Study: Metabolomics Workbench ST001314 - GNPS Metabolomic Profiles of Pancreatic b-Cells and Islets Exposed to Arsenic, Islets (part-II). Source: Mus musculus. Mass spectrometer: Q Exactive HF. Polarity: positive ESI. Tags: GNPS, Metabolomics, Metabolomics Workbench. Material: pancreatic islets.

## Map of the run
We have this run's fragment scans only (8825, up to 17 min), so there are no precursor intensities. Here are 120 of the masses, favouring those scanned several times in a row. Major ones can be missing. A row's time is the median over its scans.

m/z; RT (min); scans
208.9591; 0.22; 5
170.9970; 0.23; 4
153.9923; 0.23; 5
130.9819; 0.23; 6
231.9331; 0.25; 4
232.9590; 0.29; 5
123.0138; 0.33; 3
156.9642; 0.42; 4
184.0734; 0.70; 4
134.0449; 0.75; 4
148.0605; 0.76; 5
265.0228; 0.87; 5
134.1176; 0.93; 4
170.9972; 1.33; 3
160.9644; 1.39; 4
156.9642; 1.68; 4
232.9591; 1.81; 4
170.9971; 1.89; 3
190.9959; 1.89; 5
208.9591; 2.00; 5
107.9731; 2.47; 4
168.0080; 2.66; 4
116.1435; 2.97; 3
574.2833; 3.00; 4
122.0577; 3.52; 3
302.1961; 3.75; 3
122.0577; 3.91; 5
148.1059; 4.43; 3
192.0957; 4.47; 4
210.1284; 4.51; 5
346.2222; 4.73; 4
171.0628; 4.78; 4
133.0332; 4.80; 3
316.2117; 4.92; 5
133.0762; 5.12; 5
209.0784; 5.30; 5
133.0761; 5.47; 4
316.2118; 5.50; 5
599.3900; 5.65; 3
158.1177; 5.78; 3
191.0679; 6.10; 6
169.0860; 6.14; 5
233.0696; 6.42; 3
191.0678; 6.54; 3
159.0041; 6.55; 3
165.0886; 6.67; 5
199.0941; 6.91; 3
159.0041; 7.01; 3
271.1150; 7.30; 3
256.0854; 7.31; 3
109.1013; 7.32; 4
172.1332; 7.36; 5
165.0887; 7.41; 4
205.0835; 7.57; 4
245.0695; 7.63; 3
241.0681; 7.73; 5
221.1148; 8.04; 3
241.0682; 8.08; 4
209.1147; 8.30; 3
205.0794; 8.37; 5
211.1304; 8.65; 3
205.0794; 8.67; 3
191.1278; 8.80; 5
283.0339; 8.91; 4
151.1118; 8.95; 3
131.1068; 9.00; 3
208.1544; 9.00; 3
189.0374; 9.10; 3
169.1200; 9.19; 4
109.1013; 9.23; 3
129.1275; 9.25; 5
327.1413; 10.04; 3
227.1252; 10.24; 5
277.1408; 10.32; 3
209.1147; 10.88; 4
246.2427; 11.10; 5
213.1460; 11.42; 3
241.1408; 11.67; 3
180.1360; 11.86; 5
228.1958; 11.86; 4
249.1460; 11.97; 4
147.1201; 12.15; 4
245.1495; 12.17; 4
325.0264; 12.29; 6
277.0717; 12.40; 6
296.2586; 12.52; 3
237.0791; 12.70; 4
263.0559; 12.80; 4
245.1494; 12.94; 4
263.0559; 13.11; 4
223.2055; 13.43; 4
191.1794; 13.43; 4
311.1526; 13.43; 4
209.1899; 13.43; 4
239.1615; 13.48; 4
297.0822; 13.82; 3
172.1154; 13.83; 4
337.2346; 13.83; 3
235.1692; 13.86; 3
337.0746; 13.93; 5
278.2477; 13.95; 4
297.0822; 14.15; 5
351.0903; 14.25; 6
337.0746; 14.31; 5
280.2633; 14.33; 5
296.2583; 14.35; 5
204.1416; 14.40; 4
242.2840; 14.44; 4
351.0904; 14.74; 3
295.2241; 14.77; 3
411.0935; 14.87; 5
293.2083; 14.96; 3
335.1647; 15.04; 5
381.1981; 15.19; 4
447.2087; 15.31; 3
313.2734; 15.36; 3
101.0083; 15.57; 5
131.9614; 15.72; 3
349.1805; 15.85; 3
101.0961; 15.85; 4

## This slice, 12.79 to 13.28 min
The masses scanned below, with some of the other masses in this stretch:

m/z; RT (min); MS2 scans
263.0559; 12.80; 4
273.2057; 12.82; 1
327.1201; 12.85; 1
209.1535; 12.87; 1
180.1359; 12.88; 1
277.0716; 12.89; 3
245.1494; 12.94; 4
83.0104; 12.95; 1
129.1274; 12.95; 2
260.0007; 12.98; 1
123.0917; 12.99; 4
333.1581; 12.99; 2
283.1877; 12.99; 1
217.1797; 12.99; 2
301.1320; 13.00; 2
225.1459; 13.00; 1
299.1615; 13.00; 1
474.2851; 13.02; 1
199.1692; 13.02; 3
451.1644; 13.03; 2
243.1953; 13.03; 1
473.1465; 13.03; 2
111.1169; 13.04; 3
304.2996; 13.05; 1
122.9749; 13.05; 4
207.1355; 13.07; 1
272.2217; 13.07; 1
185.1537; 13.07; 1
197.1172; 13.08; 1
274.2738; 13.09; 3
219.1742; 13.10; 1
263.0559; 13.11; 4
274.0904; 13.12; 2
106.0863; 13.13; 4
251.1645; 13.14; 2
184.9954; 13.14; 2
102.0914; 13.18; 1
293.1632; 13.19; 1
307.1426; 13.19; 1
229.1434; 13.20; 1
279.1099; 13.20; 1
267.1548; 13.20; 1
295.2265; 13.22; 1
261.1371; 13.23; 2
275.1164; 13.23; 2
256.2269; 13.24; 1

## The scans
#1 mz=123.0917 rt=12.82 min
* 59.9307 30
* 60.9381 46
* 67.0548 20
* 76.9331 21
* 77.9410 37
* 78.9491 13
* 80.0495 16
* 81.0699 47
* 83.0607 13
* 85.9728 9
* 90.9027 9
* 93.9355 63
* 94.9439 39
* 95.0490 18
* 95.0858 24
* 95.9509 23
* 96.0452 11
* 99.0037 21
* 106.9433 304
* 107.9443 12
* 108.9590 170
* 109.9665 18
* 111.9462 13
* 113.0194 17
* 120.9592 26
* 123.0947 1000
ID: No formula scored well. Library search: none.

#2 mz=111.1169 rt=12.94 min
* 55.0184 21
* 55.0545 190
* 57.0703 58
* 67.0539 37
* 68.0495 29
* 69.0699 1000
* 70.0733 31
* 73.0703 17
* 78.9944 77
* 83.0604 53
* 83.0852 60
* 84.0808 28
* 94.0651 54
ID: Ion formula C8H15+; adduct and structure open.
Assigned peaks:
83.0852: C6H11+
69.0699: C5H9+
57.0703: C4H9+
55.0545: C4H7+

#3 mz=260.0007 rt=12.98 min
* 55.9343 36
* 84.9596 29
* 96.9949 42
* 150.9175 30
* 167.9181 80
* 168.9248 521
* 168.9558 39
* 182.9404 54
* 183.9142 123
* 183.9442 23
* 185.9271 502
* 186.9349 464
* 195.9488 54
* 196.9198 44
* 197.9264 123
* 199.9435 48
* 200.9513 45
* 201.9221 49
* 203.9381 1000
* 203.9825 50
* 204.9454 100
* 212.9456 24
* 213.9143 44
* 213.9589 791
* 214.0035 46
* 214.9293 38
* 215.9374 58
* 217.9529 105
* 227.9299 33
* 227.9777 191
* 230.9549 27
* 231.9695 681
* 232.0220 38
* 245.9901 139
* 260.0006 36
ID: Reads as inorganic or metal-containing ion.

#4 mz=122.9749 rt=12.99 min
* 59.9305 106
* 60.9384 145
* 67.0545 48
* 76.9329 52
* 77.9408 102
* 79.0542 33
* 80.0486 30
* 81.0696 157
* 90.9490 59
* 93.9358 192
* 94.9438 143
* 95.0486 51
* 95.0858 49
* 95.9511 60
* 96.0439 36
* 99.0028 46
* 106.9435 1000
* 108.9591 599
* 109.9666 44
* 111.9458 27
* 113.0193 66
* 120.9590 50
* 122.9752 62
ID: Reads as inorganic or metal-containing ion.

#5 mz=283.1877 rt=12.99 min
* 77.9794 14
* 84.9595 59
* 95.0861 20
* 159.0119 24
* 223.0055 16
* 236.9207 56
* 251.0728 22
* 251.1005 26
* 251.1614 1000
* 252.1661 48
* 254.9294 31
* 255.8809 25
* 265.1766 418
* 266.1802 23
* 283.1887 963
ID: C14H28NaO4+; most likely C14H28O4 as [M+Na]+. No structure assigned.
Assigned peaks:
283.1887: C14H28NaO4+ (precursor)
265.1766: C14H26NaO3+
251.1614: C13H24NaO3+

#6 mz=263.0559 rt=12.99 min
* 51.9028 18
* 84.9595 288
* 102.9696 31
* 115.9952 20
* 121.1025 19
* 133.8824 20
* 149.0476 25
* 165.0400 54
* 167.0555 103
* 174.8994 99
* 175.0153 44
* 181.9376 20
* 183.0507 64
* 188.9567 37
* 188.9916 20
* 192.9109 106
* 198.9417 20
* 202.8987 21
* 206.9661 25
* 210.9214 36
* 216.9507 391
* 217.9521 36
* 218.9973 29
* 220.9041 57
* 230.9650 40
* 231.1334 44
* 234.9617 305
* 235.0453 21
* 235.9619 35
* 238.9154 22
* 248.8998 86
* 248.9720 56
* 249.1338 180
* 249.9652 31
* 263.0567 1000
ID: Reads as inorganic or metal-containing ion.

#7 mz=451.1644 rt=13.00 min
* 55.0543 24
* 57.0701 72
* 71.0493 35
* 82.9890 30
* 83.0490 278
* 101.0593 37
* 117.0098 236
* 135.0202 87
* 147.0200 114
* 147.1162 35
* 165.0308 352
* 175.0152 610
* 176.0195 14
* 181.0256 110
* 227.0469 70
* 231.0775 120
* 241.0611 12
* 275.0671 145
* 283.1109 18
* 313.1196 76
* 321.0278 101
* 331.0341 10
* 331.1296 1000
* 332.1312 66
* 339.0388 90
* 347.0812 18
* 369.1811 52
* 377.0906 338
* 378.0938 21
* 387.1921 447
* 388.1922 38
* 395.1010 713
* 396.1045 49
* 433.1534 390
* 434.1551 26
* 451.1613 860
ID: Losses from the precursor: H2O to 433.1534, C4H8 to 395.1010. Formula candidates: C19H33O8P2+ 0.84; C24H29NaO5P+ 0.10. The first would be C19H32O8P2 as [M+H]+. Under C19H33O8P2+: peaks explained: 433.1534 C19H31O7P2+, 395.1010 C15H25O8P2+, 377.0906 C15H23O7P2+, 369.1811 C19H30O5P+, 339.0388 C11H17O8P2+, 321.0278 C11H15O7P2+, 313.1196 C15H22O5P+, 231.0775 C10H16O4P+, 227.0469 C10H12O4P+, 181.0256 C5H10O5P+, 175.0152 C6H8O4P+, 165.0308 C5H10O4P+, 147.0200 C5H8O3P+, 135.0202 C4H8O3P+, 83.0490 C5H7O+, 57.0701 C4H9+. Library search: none.

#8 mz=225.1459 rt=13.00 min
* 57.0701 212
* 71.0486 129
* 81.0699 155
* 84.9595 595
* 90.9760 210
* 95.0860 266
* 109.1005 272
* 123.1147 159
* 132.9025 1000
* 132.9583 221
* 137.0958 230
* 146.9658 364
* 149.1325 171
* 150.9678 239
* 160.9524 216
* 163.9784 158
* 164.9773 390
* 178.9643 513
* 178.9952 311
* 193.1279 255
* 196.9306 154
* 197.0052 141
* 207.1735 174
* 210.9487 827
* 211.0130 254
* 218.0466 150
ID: No formula scored well. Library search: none.

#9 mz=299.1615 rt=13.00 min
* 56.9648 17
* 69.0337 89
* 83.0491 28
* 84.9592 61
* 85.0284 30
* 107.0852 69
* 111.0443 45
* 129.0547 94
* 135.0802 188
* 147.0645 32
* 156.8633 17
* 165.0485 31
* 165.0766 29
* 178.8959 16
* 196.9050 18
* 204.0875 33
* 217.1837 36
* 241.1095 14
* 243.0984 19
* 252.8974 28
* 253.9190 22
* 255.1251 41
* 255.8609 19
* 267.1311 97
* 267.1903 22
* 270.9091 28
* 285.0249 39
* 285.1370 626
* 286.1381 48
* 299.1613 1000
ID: Comes out with scan 5, and the two masses fit one molecule, C14H28O4, as [M+Na]+ there and [M+K]+ here. From this scan alone: No formula scored well. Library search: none.

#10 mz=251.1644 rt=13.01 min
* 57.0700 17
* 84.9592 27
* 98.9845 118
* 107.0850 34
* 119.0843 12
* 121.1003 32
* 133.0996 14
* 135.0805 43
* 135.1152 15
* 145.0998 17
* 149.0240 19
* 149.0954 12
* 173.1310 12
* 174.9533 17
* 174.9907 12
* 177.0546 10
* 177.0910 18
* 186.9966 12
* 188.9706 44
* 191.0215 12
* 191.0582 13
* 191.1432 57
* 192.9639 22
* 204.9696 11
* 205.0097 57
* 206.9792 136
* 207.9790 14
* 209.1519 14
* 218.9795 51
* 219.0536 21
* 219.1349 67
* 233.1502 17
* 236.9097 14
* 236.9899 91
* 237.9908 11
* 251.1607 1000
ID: Losses from the precursor: C2H4O2 to 191.1432. No formula scored well. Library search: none.

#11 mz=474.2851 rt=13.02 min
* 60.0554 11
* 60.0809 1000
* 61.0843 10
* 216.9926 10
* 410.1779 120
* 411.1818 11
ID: Tentative composition C27H40NO6+. This scan alone may not settle the call.
Assigned peaks:
60.0809: C3H10N+

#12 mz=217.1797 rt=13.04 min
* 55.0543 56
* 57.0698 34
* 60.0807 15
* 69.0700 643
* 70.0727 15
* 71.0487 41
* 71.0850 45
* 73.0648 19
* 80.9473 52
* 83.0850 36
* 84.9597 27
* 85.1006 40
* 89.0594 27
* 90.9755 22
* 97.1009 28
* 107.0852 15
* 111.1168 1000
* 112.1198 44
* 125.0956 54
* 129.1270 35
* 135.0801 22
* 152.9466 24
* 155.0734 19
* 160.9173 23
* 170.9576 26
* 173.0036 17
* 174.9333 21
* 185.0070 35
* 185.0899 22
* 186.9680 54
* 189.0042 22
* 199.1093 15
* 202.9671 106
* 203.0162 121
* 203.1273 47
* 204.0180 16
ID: C12H25O3+; most likely C12H24O3 as [M+H]+. No structure assigned.
Structure candidates for C12H24O3 [M+H]+, most likely first:
CC(C)C(=O)OCC(C)(C)C(O)C(C)C, p=0.20
none of these, p=0.80
Assigned peaks:
111.1168: C8H15+
85.1006: C6H13+
71.0850: C5H11+
71.0487: C4H7O+
69.0700: C5H9+
55.0543: C4H7+

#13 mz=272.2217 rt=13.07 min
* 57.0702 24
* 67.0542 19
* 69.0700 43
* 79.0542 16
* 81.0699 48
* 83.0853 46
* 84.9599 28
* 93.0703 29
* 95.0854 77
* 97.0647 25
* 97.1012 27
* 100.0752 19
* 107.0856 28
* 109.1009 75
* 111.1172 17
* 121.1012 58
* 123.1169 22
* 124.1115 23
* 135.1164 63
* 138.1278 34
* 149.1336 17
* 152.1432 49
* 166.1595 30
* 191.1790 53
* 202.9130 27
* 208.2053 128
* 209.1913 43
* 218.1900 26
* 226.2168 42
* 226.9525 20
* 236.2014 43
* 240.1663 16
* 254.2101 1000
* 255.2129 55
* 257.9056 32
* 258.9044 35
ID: C15H30NO3+; most likely C15H29NO3 as [M+H]+. No structure assigned.

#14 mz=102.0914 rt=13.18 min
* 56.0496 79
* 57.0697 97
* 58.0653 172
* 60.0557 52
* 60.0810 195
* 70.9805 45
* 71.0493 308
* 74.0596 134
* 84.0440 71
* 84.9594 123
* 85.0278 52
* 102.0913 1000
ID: Ion formula C5H12NO+; adduct and structure open.
Assigned peaks:
102.0913: C5H12NO+ (precursor)
74.0596: C3H8NO+
71.0493: C4H7O+
60.0810: C3H10N+
58.0653: C3H8N+
57.0697: C4H9+
56.0496: C3H6N+

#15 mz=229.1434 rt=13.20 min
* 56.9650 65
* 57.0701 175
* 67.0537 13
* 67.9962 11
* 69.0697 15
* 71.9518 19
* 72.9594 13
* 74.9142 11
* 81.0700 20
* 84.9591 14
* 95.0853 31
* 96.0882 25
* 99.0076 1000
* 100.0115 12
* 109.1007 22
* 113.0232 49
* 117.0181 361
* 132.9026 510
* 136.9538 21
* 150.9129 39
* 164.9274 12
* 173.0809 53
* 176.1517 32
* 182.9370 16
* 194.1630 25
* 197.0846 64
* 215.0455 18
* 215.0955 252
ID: C12H21O4+; most likely C12H20O4 as [M+H]+. No structure assigned. Class: Fatty Acyls.
Structure candidates for C12H20O4 [M+H]+, most likely first:
Dibutyl maleate, CCCCOC(=O)C=CC(=O)OCCCC, p=0.26
bis(2-methylpropyl) (E)-but-2-enedioate, CC(C)COC(=O)C=CC(=O)OCC(C)C, p=0.16
bis(2-methylpropyl) 2-methylidenepropanedioate, C=C(C(=O)OCC(C)C)C(=O)OCC(C)C, p=0.06
none of these, p=0.52
Assigned peaks:
173.0809: C8H13O4+
117.0181: C4H5O4+
113.0232: C5H5O3+
99.0076: C4H3O3+
57.0701: C4H9+

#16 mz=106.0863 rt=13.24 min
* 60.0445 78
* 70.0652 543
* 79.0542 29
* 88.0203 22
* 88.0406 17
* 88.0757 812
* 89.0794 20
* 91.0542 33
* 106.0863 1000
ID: Ion formula C4H12NO2+; adduct and structure open. Class: Organonitrogen compounds.
Assigned peaks:
106.0863: C4H12NO2+ (precursor)
88.0757: C4H10NO+
70.0652: C4H8N+
60.0445: C2H6NO+

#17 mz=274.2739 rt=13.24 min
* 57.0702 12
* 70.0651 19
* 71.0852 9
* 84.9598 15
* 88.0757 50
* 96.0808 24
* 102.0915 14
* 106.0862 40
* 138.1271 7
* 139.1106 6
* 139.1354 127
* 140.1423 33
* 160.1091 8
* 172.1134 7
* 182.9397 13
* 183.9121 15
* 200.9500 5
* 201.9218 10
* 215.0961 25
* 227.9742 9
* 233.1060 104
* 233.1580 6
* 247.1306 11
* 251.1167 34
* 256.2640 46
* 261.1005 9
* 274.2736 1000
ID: Ion formula C16H36NO2+; adduct and structure open.
Assigned peaks:
274.2736: C16H36NO2+ (precursor)
256.2640: C16H34NO+
71.0852: C5H11+
57.0702: C4H9+

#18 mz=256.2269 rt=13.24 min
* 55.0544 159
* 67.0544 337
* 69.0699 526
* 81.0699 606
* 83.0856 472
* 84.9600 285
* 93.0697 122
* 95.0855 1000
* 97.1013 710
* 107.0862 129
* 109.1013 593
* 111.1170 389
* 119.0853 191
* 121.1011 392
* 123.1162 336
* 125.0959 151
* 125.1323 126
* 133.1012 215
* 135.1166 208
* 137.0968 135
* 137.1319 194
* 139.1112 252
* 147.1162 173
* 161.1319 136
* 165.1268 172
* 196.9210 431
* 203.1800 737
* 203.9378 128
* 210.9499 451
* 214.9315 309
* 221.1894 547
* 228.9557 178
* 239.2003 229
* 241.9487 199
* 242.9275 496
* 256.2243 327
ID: Ion formula C15H30NO2+; adduct and structure open.
Assigned peaks:
256.2243: C15H30NO2+ (precursor)
239.2003: C15H27O2+
221.1894: C15H25O+
203.1800: C15H23+
161.1319: C12H17+
139.1112: C9H15O+
137.1319: C10H17+
137.0968: C9H13O+
135.1166: C10H15+
133.1012: C10H13+
125.1323: C9H17+
125.0959: C8H13O+
123.1162: C9H15+
121.1011: C9H13+
119.0853: C9H11+
111.1170: C8H15+
109.1013: C8H13+
107.0862: C8H11+
97.1013: C7H13+
95.0855: C7H11+
93.0697: C7H9+
83.0856: C6H11+
81.0699: C6H9+
69.0699: C5H9+
67.0544: C5H7+
55.0544: C4H7+

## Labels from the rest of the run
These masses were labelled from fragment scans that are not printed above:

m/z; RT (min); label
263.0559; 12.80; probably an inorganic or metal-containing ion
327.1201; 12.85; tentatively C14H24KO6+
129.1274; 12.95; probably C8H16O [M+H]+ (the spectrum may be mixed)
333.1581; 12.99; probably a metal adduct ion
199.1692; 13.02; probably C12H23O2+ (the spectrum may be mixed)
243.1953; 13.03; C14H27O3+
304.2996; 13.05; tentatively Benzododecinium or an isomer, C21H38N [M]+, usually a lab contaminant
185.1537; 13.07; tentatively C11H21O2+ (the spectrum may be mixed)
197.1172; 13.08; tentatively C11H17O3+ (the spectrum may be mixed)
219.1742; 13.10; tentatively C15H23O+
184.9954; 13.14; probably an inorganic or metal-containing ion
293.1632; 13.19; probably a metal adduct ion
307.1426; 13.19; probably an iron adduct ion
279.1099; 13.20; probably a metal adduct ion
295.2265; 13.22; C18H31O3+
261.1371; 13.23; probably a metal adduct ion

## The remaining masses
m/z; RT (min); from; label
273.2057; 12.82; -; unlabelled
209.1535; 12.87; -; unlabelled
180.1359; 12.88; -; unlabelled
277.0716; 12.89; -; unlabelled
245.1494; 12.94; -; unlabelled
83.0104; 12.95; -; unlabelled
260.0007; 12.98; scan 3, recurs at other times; probably an inorganic or metal-containing ion (perhaps background, or a peak's tail)
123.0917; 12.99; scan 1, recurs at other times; unlabelled (perhaps background, or a peak's tail)
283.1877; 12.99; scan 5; probably C14H28O4 [M+Na]+
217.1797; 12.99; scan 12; probably C12H24O3 [M+H]+
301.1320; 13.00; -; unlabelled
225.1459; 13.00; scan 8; unlabelled
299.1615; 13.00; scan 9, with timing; probably [M+K]+ of the molecule that gives 283.1877 (C14H28O4)
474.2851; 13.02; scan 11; tentatively C27H40NO6+
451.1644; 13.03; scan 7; unlabelled
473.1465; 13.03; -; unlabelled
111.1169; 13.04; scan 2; C8H15+
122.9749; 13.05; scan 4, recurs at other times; probably an inorganic or metal-containing ion (perhaps background, or a peak's tail)
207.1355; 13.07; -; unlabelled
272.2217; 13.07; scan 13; probably C15H29NO3 [M+H]+
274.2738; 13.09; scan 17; C16H36NO2+
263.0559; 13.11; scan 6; probably an inorganic or metal-containing ion
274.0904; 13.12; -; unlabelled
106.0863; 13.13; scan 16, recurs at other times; C4H12NO2+ (perhaps background, or a peak's tail)
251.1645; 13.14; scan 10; unlabelled
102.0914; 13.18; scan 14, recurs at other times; C5H12NO+ (perhaps background, or a peak's tail)
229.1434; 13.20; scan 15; probably C12H20O4 [M+H]+
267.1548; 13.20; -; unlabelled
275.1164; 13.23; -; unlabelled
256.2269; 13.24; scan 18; C15H30NO2+

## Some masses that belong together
- At 12.99 min, 2 masses probably come from one molecule, C14H28O4: 283.1877 [M+Na]+ and 299.1615 [M+K]+.